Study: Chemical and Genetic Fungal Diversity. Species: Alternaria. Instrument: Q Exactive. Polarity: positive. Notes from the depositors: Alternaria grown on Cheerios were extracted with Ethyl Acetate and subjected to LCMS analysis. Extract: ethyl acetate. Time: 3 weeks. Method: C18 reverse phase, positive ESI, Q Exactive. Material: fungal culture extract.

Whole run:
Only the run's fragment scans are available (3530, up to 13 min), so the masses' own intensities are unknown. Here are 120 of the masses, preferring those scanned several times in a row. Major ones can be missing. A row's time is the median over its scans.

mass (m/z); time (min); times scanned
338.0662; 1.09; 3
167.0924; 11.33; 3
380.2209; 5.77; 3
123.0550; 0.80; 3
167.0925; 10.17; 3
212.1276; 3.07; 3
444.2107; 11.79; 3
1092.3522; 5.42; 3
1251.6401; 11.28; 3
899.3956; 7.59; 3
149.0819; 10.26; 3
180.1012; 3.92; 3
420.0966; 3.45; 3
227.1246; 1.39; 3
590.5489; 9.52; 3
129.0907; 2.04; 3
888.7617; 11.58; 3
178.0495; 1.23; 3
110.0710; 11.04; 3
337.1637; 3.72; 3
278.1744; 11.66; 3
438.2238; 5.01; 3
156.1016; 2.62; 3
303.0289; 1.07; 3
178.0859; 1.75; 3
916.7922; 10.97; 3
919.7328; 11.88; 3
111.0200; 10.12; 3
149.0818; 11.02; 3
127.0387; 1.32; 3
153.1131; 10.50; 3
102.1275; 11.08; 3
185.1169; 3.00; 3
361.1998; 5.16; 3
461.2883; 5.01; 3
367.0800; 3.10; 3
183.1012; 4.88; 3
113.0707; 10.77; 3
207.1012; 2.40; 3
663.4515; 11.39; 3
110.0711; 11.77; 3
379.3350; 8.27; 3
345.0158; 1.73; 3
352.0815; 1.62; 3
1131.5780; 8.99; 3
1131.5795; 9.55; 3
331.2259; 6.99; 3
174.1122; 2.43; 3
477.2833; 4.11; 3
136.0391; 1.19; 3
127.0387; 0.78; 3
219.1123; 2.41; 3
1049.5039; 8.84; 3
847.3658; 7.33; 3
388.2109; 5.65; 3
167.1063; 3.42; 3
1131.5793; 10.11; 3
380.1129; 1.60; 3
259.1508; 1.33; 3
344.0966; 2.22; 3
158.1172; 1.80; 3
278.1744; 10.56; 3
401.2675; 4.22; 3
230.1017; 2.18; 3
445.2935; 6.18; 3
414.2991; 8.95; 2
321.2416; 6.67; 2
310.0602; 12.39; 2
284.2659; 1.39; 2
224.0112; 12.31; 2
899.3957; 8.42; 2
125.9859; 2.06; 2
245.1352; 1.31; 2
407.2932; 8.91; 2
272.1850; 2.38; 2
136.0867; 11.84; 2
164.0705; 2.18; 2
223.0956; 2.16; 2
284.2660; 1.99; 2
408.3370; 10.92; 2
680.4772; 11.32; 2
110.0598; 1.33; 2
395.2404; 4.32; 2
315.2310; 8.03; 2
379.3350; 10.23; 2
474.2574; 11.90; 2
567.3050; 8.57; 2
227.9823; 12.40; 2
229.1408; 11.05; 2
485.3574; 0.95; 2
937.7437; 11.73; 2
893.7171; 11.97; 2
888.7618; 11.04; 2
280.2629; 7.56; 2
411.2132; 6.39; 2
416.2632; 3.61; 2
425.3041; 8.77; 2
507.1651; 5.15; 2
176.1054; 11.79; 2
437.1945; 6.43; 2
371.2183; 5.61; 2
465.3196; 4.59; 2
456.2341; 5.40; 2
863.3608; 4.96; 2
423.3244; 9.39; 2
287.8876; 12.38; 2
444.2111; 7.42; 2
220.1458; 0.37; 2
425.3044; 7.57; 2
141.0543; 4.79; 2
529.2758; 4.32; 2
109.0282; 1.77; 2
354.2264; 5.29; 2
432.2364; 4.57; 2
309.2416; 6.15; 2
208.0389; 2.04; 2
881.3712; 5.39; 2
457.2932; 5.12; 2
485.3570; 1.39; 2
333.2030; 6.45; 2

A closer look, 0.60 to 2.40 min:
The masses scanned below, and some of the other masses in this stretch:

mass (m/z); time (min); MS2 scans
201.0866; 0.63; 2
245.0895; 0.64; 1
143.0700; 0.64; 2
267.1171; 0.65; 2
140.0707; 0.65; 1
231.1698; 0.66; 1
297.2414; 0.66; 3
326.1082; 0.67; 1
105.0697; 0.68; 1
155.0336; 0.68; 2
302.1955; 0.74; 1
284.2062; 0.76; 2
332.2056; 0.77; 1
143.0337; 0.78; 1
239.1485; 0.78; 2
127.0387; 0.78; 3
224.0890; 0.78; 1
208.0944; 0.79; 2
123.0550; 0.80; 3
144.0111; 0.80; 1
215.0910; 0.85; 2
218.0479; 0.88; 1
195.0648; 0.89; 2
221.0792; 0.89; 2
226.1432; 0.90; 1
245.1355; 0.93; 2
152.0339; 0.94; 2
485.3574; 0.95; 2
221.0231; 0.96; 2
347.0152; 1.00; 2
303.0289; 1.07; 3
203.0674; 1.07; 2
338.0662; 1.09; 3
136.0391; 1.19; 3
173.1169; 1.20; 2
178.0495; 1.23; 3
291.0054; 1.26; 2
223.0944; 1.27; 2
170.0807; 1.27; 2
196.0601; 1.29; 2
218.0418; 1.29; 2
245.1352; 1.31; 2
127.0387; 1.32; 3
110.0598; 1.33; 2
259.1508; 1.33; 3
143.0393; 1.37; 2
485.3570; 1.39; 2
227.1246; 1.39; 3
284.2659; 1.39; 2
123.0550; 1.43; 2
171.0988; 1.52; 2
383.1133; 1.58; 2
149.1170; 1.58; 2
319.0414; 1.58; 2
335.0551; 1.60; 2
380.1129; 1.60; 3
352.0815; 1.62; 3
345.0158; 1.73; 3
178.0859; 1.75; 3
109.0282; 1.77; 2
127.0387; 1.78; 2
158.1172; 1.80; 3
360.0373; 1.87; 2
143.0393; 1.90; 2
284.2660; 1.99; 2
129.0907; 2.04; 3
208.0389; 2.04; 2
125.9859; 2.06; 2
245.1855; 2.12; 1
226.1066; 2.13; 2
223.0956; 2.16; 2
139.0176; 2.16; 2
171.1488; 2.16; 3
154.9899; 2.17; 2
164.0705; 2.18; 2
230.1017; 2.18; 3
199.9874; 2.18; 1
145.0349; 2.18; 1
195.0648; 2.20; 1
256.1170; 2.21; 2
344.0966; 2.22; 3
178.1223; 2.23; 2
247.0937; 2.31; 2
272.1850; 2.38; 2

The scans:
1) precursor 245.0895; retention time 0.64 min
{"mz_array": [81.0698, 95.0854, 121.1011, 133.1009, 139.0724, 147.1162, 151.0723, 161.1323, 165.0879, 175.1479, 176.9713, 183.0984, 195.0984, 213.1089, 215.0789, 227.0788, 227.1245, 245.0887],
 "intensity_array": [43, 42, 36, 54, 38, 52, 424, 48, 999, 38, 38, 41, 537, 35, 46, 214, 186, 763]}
Losses from the precursor: H2O to 227.0788.

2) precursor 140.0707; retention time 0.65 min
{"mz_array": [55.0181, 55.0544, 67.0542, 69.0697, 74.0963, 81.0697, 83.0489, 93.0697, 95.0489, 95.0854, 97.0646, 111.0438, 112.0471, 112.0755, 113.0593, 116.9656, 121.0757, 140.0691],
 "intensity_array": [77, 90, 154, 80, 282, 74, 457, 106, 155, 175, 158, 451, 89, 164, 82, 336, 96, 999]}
Best ion formula, uncertain: C7H10NO2+.
Assigned peaks: m/z 140.0691 C7H10NO2+ precursor; m/z 113.0593 C6H9O2+; m/z 112.0755 C6H10NO+; m/z 111.0438 C6H7O2+; m/z 97.0646 C6H9O+; m/z 95.0489 C6H7O+; m/z 83.0489 C5H7O+; m/z 81.0697 C6H9+; m/z 69.0697 C5H9+; m/z 67.0542 C5H7+; m/z 55.0544 C4H7+; m/z 55.0181 C3H3O+

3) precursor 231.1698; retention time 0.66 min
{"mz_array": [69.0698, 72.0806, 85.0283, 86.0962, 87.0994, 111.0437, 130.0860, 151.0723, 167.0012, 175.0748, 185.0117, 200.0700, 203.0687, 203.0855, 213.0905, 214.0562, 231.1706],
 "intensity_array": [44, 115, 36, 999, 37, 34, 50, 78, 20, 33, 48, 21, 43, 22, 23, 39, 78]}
Tentatively H-Ile-Val-OH, CCC(C)C(N)C(=O)NC(C(=O)O)C(C)C or a related isomer (C11H22N2O3, [M+H]+).
Assigned peaks: m/z 231.1706 C11H23N2O3+ precursor; m/z 130.0860 C6H12NO2+; m/z 86.0962 C5H12N+; m/z 72.0806 C4H10N+; m/z 69.0698 C5H9+
Possible structures for C11H22N2O3 [M+H]+ (probability): H-Ile-Val-OH, CCC(C)C(N)C(=O)NC(C(=O)O)C(C)C 0.42; Leucylvaline, CC(C)CC(N)C(=O)NC(C(=O)O)C(C)C 0.06; other 0.52

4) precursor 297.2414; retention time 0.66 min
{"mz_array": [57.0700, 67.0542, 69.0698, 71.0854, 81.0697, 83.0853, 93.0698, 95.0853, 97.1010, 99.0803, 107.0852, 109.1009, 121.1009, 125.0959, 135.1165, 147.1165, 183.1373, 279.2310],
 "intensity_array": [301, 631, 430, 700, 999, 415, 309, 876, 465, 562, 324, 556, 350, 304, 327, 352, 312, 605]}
Losses from the precursor: H2O to 279.2310. Small ions: 135.1165 C10H15+, 125.0959 C8H13O+, 121.1009 C9H13+, 109.1009 C8H13+, 107.0852 C8H11+, 99.0803 C6H11O+, 97.1010 C7H13+, 95.0853 C7H11+, 93.0698 C7H9+, 83.0853 C6H11+, 81.0697 C6H9+, 71.0854 C5H11+, 69.0698 C5H9+, 67.0542 C5H7+, 57.0700 C4H9+.

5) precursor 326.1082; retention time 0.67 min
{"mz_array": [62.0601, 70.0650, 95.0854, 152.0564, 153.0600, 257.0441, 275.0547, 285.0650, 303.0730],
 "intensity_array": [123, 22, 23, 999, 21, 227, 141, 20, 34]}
Tentative formulas, best first: C12H24NO5S2+ 0.45. Small ions: 62.0601 C2H8NO+.

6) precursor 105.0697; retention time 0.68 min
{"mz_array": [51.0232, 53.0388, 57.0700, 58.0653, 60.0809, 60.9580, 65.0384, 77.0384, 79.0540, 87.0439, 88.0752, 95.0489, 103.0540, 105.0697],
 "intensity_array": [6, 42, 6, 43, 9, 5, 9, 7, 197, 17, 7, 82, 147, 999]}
The ion is C8H9+.

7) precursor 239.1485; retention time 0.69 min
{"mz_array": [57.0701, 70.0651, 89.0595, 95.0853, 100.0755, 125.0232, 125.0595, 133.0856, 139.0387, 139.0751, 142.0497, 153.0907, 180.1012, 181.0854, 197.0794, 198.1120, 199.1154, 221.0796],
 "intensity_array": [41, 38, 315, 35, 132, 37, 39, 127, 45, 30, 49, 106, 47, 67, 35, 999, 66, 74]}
Best ion formula, uncertain: C10H23O6+. Much of the strong signal is not assigned to this ion.

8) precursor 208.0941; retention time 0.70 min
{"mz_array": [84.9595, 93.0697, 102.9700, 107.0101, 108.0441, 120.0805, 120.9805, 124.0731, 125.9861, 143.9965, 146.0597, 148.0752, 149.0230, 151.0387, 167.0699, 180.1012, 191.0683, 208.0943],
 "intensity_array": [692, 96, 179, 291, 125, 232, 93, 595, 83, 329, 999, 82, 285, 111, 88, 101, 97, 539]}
The ion is C9H15NNaO3+. Another ion of the same compound would help confirm this.

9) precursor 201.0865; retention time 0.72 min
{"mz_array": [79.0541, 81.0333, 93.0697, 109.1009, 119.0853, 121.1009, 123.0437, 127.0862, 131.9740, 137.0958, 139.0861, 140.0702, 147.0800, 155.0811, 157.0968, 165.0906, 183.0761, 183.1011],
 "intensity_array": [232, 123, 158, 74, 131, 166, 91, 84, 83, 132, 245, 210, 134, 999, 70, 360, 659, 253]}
Ion C8H13N2O4+, likely [M+H]+ of C8H12N2O4; structure open.
Assigned peaks: m/z 183.0761 C8H11N2O3+; m/z 157.0968 C7H13N2O2+; m/z 155.0811 C7H11N2O2+; m/z 140.0702 C7H10NO2+; m/z 139.0861 C7H11N2O+; m/z 127.0862 C6H11N2O+; m/z 123.0437 C7H7O2+; m/z 93.0697 C7H9+; m/z 81.0333 C5H5O+; m/z 79.0541 C6H7+

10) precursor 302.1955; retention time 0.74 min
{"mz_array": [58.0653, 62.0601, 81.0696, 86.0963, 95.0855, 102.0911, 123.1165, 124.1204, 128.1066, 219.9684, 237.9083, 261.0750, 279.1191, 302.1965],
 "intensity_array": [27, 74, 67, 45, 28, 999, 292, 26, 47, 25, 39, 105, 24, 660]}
[M+H]+ of C15H27NO5; best candidate, uncertain: CC1(C)CC(OC(=O)CCC(=O)O)CC(C)(C)N1CCO.
Assigned peaks: m/z 302.1965 C15H28NO5+ precursor; m/z 128.1066 C7H14NO+; m/z 123.1165 C9H15+; m/z 102.0911 C5H12NO+; m/z 86.0963 C5H12N+; m/z 81.0696 C6H9+; m/z 62.0601 C2H8NO+
Possible structures for C15H27NO5 [M+H]+ (probability): CC1(C)CC(OC(=O)CCC(=O)O)CC(C)(C)N1CCO 0.63; CC1(C)CC(O)CC(C)(C)N1CCOC(=O)CCC(=O)O 0.05; CCON1C(C)(C)CC(OC(=O)CCC(=O)O)CC1(C)C 0.04; CC(O)N1C(C)(C)CC(OC(=O)CCC(=O)O)CC1(C)C 0.03; other 0.25

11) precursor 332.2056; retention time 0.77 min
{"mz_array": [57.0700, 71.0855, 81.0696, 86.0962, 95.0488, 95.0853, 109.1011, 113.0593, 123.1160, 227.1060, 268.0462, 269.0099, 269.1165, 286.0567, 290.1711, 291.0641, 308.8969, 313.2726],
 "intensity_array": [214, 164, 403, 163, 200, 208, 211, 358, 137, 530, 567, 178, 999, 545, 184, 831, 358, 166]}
Best ion formula, uncertain: C16H30NO6+. A better scan would help confirm this.

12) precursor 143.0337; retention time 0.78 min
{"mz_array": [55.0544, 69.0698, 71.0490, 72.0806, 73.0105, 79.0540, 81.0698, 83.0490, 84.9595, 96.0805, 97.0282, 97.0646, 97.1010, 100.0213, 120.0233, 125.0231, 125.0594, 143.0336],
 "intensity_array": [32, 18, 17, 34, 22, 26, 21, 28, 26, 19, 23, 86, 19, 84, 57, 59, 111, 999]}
Ion C6H7O4+, likely [M+H]+ of C6H6O4; structure open.

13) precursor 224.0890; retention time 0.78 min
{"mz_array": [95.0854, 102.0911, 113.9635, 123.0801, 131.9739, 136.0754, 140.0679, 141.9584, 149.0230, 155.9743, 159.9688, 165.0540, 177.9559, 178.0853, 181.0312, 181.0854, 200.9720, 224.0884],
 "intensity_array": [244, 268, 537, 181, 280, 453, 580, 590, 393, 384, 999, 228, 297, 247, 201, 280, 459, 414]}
Best ion formula, uncertain: C9H15NNaO4+. Another ion of the same compound would help confirm this.

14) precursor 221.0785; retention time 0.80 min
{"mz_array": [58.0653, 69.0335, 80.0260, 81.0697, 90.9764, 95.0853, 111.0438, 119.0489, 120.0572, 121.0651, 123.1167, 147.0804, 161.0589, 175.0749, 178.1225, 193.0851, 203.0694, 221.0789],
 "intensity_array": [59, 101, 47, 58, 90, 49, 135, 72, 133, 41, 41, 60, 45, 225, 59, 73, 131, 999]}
Best ion formula, uncertain: C8H9N6O2+. May be an in-source fragment.

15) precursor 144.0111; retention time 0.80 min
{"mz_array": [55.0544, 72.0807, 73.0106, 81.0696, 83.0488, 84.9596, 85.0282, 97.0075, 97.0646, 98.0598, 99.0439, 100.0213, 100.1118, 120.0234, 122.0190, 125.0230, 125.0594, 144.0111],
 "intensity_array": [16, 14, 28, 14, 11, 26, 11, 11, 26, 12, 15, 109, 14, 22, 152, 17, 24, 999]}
Losses from the precursor: CO2 to 100.0213. Small ions: 85.0282 C4H5O2+.

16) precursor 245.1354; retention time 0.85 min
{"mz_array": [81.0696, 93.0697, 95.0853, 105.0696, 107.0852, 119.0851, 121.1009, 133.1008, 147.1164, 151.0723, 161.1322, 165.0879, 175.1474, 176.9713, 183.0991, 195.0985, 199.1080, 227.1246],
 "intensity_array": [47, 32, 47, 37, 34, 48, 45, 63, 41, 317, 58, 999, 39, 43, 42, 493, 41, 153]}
Best ion formula, uncertain: C8H17N6O3+. A better scan would help confirm this.
Assigned peaks: m/z 227.1246 C8H15N6O2+; m/z 195.0985 C7H11N6O+; m/z 183.0991 C6H11N6O+; m/z 165.0879 C6H9N6+
Possible structures for C8H16N6O3 [M+H]+ (probability): COCNc1nc(NCO)nc(NCOC)n1 0.25; COCN(COC)c1nc(N)nc(NCO)n1 0.11; other 0.64

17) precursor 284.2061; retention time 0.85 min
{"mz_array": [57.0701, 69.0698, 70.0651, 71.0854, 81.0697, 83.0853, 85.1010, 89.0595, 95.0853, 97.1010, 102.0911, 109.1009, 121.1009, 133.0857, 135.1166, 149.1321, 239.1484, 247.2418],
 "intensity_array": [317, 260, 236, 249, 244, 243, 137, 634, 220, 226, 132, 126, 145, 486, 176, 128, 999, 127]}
Best ion formula, uncertain: C12H30NO6+.
Assigned peaks: m/z 239.1484 C10H23O6+; m/z 149.1321 C11H17+; m/z 135.1166 C10H15+; m/z 133.0857 C6H13O3+; m/z 121.1009 C9H13+; m/z 109.1009 C8H13+; m/z 97.1010 C7H13+; m/z 95.0853 C7H11+; m/z 89.0595 C4H9O2+; m/z 85.1010 C6H13+; m/z 83.0853 C6H11+; m/z 81.0697 C6H9+; m/z 71.0854 C5H11+; m/z 69.0698 C5H9+; m/z 57.0701 C4H9+

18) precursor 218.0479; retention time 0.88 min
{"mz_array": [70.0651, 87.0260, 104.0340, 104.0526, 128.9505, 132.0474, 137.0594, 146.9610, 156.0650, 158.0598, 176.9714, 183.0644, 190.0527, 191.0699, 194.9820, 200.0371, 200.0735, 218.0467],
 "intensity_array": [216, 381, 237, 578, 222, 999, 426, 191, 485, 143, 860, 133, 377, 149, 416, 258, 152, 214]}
Best ion formula, uncertain: C8H12NO4S+.
Assigned peaks: m/z 218.0467 C8H12NO4S+ precursor; m/z 200.0371 C8H10NO3S+; m/z 190.0527 C7H12NO3S+; m/z 156.0650 C7H10NO3+; m/z 146.9610 C3HNO4S+•; m/z 137.0594 C8H9O2+; m/z 132.0474 C5H10NOS+; m/z 104.0526 C4H10NS+; m/z 104.0340 C3H6NO3+; m/z 87.0260 C4H7S+; m/z 70.0651 C4H8N+

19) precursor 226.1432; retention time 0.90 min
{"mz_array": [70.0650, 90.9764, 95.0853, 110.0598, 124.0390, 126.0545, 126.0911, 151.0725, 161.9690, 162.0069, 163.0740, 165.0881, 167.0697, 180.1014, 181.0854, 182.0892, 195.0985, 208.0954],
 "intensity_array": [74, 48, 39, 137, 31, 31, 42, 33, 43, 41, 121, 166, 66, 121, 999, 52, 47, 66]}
Best ion formula, uncertain: C12H20NO3+.
Assigned peaks: m/z 181.0854 C10H13O3+; m/z 180.1014 C10H14NO2+; m/z 167.0697 C9H11O3+; m/z 163.0740 C10H11O2+; m/z 126.0911 C7H12NO+; m/z 110.0598 C6H8NO+; m/z 70.0650 C4H8N+

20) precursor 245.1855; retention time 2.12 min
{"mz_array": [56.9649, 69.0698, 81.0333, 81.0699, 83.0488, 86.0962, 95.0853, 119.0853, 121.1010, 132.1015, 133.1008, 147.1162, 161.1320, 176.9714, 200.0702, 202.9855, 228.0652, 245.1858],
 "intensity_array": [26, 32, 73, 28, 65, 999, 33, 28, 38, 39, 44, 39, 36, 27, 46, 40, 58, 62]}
Ion C12H25N2O3+, likely [M+H]+ of C12H24N2O3; structure open. Likely class: Carboxylic acids and derivatives.
Assigned peaks: m/z 245.1858 C12H25N2O3+ precursor; m/z 133.1008 C10H13+; m/z 86.0962 C5H12N+; m/z 83.0488 C5H7O+; m/z 81.0333 C5H5O+
Possible structures for C12H24N2O3 [M+H]+ (probability): Leucylleucine, CC(C)CC(N)C(=O)NC(CC(C)C)C(=O)O 0.17; H-Leu-Ile-OH, CCC(C)C(NC(=O)C(N)CC(C)C)C(=O)O 0.14; Isoleucylisoleucine, CCC(C)C(N)C(=O)NC(C(=O)O)C(C)CC 0.06; H-Ile-Leu-OH, CCC(C)C(N)C(=O)NC(CC(C)C)C(=O)O 0.04; other 0.59

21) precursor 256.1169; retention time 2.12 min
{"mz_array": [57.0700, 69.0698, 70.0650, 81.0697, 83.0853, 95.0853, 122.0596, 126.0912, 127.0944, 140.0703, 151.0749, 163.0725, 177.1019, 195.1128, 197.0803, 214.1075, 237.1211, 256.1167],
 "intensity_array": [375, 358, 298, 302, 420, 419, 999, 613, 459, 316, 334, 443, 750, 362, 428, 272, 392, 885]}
The ion is C12H18NO5+. A better scan would help confirm this.
Assigned peaks: m/z 256.1167 C12H18NO5+ precursor; m/z 214.1075 C10H16NO4+; m/z 197.0803 C10H13O4+; m/z 151.0749 C9H11O2+; m/z 140.0703 C7H10NO2+; m/z 126.0912 C7H12NO+; m/z 122.0596 C7H8NO+; m/z 95.0853 C7H11+; m/z 83.0853 C6H11+; m/z 81.0697 C6H9+; m/z 70.0650 C4H8N+; m/z 69.0698 C5H9+; m/z 57.0700 C4H9+

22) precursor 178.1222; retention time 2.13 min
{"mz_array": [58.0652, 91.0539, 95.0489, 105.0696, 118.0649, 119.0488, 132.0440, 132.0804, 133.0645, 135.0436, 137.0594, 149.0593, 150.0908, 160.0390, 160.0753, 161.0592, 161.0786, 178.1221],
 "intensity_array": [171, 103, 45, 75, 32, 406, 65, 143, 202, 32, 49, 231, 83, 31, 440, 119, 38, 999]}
The ion is C11H16NO+.
Assigned peaks: m/z 178.1221 C11H16NO+ precursor; m/z 150.0908 C9H12NO+; m/z 133.0645 C9H9O+; m/z 132.0804 C9H10N+; m/z 119.0488 C8H7O+; m/z 118.0649 C8H8N+; m/z 105.0696 C8H9+; m/z 95.0489 C6H7O+; m/z 91.0539 C7H7+; m/z 58.0652 C3H8N+
Possible structures for C11H16NO [M]+ (probability): (2-formylphenyl)methyl-trimethylazanium, C[N+](C)(C)Cc1ccccc1C=O 0.25; trimethyl(phenacyl)azanium, C[N+](C)(C)CC(=O)c1ccccc1 0.04; (3-formylphenyl)methyl-trimethylazanium, C[N+](C)(C)Cc1cccc(C=O)c1 0.03; other 0.68

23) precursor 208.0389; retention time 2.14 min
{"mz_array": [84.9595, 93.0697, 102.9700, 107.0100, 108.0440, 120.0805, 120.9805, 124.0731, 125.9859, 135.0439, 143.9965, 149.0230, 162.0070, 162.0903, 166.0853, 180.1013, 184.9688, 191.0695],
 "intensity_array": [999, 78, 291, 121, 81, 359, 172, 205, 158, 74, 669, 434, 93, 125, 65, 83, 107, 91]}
Reads as inorganic or metal-containing ion. A better scan would help confirm this.

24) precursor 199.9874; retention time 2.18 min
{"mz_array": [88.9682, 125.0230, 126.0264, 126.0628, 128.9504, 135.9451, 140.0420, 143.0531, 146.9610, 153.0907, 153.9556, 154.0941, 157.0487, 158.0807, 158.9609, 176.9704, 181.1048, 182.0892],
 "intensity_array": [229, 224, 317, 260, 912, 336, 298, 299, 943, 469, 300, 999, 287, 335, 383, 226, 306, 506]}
Reads as iron adduct ion (FeC5H8N2O3+). A better scan would help confirm this.

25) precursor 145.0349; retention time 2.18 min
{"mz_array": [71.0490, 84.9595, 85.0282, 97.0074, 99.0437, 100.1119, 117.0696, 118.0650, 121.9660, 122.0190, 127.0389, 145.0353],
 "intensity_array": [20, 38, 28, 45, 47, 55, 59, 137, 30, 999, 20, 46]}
Unassigned.

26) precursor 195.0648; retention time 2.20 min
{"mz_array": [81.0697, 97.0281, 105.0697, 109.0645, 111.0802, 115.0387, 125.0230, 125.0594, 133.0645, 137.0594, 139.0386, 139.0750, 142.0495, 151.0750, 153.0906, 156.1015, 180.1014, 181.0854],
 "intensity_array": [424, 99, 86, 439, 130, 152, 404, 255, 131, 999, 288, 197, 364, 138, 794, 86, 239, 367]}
Ion C10H11O4+, likely [M+H]+ of C10H10O4; structure open.
Assigned peaks: m/z 151.0750 C9H11O2+; m/z 139.0750 C8H11O2+; m/z 139.0386 C7H7O3+; m/z 137.0594 C8H9O2+; m/z 133.0645 C9H9O+; m/z 125.0594 C7H9O2+; m/z 125.0230 C6H5O3+; m/z 115.0387 C5H7O3+; m/z 111.0802 C7H11O+; m/z 109.0645 C7H9O+; m/z 105.0697 C8H9+; m/z 97.0281 C5H5O2+; m/z 81.0697 C6H9+

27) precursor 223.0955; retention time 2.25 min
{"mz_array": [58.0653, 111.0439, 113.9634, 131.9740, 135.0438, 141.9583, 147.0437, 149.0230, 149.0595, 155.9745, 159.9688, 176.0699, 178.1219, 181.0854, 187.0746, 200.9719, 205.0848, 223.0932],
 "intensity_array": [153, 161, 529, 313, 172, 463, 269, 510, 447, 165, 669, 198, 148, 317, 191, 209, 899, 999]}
Losses from the precursor: H2O to 205.0848, 2 H2O to 187.0746, C2H2O to 181.0854. Small ions: 111.0439 C6H7O2+, 58.0653 C3H8N+.

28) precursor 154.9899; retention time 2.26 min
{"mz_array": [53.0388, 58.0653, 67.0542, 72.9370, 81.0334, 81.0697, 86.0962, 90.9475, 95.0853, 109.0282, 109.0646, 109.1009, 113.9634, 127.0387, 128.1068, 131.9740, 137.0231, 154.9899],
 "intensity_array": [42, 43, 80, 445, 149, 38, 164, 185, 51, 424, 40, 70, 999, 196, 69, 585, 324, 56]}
Reads as iron adduct ion (FeC4H7N2O+).

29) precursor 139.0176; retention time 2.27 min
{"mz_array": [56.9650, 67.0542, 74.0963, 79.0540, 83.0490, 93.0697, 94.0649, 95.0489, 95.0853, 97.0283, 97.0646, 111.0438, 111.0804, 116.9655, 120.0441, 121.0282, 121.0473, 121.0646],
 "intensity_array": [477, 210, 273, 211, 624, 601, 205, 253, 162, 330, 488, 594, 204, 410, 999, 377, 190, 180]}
Not annotated.

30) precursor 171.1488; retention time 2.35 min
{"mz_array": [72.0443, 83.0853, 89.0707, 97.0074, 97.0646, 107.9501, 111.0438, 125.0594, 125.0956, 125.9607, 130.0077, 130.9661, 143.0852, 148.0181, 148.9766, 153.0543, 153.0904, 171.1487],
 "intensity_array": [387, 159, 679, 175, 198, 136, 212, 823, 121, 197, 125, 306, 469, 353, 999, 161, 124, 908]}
The ion is C9H19N2O+. A better scan would help confirm this. Much of the strong signal is not assigned to this ion.

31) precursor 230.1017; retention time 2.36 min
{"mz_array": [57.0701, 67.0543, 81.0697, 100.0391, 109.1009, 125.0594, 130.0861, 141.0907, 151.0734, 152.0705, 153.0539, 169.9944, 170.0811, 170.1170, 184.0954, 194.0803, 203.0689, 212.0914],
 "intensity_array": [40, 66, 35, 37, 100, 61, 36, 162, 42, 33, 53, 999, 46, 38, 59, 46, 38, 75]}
Best ion formula, uncertain: C10H16NO5+. Much of the strong signal is not assigned to this ion.

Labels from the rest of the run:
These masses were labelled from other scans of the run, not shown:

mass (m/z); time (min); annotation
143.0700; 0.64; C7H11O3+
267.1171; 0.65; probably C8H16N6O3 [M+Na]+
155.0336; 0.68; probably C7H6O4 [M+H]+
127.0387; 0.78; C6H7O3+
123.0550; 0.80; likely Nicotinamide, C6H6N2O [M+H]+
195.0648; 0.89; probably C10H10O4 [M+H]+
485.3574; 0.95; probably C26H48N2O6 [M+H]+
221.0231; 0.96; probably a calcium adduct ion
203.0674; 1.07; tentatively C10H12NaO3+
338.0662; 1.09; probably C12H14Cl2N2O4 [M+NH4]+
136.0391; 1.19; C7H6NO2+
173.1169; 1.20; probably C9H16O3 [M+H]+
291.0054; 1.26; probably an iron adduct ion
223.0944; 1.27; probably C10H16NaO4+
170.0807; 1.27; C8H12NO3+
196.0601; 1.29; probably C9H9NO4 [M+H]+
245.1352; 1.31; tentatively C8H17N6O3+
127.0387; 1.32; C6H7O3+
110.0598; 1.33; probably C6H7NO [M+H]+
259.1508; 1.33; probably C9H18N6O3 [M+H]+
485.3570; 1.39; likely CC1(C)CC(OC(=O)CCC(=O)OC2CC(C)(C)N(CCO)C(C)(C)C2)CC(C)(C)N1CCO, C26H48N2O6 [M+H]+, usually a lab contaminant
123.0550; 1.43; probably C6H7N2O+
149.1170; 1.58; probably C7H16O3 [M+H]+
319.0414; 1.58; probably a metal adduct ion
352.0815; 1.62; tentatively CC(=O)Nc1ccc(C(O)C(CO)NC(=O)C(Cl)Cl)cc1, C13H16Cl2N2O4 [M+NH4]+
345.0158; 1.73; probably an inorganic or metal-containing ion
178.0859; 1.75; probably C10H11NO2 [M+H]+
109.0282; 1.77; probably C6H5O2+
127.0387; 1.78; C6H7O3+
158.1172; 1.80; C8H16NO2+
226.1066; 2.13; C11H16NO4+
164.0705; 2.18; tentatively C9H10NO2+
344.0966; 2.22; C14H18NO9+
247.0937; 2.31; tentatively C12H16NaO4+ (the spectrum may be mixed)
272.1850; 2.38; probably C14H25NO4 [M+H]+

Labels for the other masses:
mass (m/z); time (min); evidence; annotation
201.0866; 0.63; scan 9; probably C8H12N2O4 [M+H]+
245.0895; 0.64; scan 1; unassigned
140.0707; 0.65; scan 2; tentatively C7H10NO2+
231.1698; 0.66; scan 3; tentatively H-Ile-Val-OH or an isomer, C11H22N2O3 [M+H]+
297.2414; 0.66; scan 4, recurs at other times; unassigned (perhaps background, or a peak's tail)
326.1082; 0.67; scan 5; unassigned
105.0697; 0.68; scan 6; probably C8H9+
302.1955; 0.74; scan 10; tentatively CC1(C)CC(OC(=O)CCC(=O)O)CC(C)(C)N1CCO, C15H27NO5 [M+H]+, usually a lab contaminant
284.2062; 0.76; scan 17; tentatively C12H30NO6+
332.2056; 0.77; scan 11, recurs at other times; tentatively C16H30NO6+ (perhaps background, or a peak's tail)
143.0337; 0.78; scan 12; probably C6H6O4 [M+H]+
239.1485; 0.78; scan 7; tentatively C10H23O6+ (the spectrum may be mixed)
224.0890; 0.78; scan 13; tentatively C9H15NNaO4+
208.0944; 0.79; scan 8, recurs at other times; probably C9H15NNaO3+ (perhaps background, or a peak's tail)
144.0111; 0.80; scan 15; unassigned
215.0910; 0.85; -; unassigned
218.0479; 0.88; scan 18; tentatively C8H12NO4S+
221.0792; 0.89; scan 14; tentatively C8H9N6O2+
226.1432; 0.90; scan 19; tentatively C12H20NO3+
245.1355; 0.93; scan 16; tentatively C8H17N6O3+
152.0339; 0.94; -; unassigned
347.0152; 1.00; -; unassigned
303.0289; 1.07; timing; probably [M+H-H2O]+ of the molecule that gives 338.0662 (C12H14Cl2N2O4)
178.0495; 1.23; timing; probably [M+H-H2O]+ of the molecule that gives 196.0601 (C9H9NO4)
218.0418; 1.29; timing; probably [M+Na]+ of the molecule that gives 196.0601 (C9H9NO4)
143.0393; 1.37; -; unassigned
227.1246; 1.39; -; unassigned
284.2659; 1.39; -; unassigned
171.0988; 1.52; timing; probably [M+Na]+ of the molecule that gives 149.1170 (C7H16O3)
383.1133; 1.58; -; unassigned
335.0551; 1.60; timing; probably [M+H]+ of the molecule that gives 352.0815 (tentatively CC(=O)Nc1ccc(C(O)C(CO)NC(=O)C(Cl)Cl)cc1)
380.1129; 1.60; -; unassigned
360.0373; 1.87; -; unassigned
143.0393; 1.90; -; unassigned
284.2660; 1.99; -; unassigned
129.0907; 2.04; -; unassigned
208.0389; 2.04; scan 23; probably an inorganic or metal-containing ion
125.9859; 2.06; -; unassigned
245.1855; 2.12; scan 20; probably C12H24N2O3 [M+H]+
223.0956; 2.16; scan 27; unassigned
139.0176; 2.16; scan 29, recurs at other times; unassigned (perhaps background, or a peak's tail)
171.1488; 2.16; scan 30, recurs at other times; probably C9H19N2O+ (the spectrum may be mixed) (perhaps background, or a peak's tail)
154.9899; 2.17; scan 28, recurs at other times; probably an iron adduct ion (perhaps background, or a peak's tail)
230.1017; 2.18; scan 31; tentatively C10H16NO5+ (the spectrum may be mixed)
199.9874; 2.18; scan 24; probably an iron adduct ion
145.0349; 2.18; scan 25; unassigned
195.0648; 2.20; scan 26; probably C10H10O4 [M+H]+
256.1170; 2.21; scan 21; probably C12H18NO5+
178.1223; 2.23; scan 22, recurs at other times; C11H16NO+ (perhaps background, or a peak's tail)

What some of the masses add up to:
- At 1.09 min, 2 masses probably come from one molecule, C12H14Cl2N2O4: 338.0662 [M+NH4]+ and 303.0289 [M+H-H2O]+.
- At 1.29 min, 3 masses probably come from one molecule, C9H9NO4: 196.0601 [M+H]+, 218.0418 [M+Na]+ and 178.0495 [M+H-H2O]+.
- At 1.58 min, 2 masses probably come from one molecule, C7H16O3: 149.1170 [M+H]+ and 171.0988 [M+Na]+.
- At 1.62 min, 2 masses probably come from one molecule, tentatively CC(=O)Nc1ccc(C(O)C(CO)NC(=O)C(Cl)Cl)cc1 (C13H16Cl2N2O4): 352.0815 [M+NH4]+ and 335.0551 [M+H]+.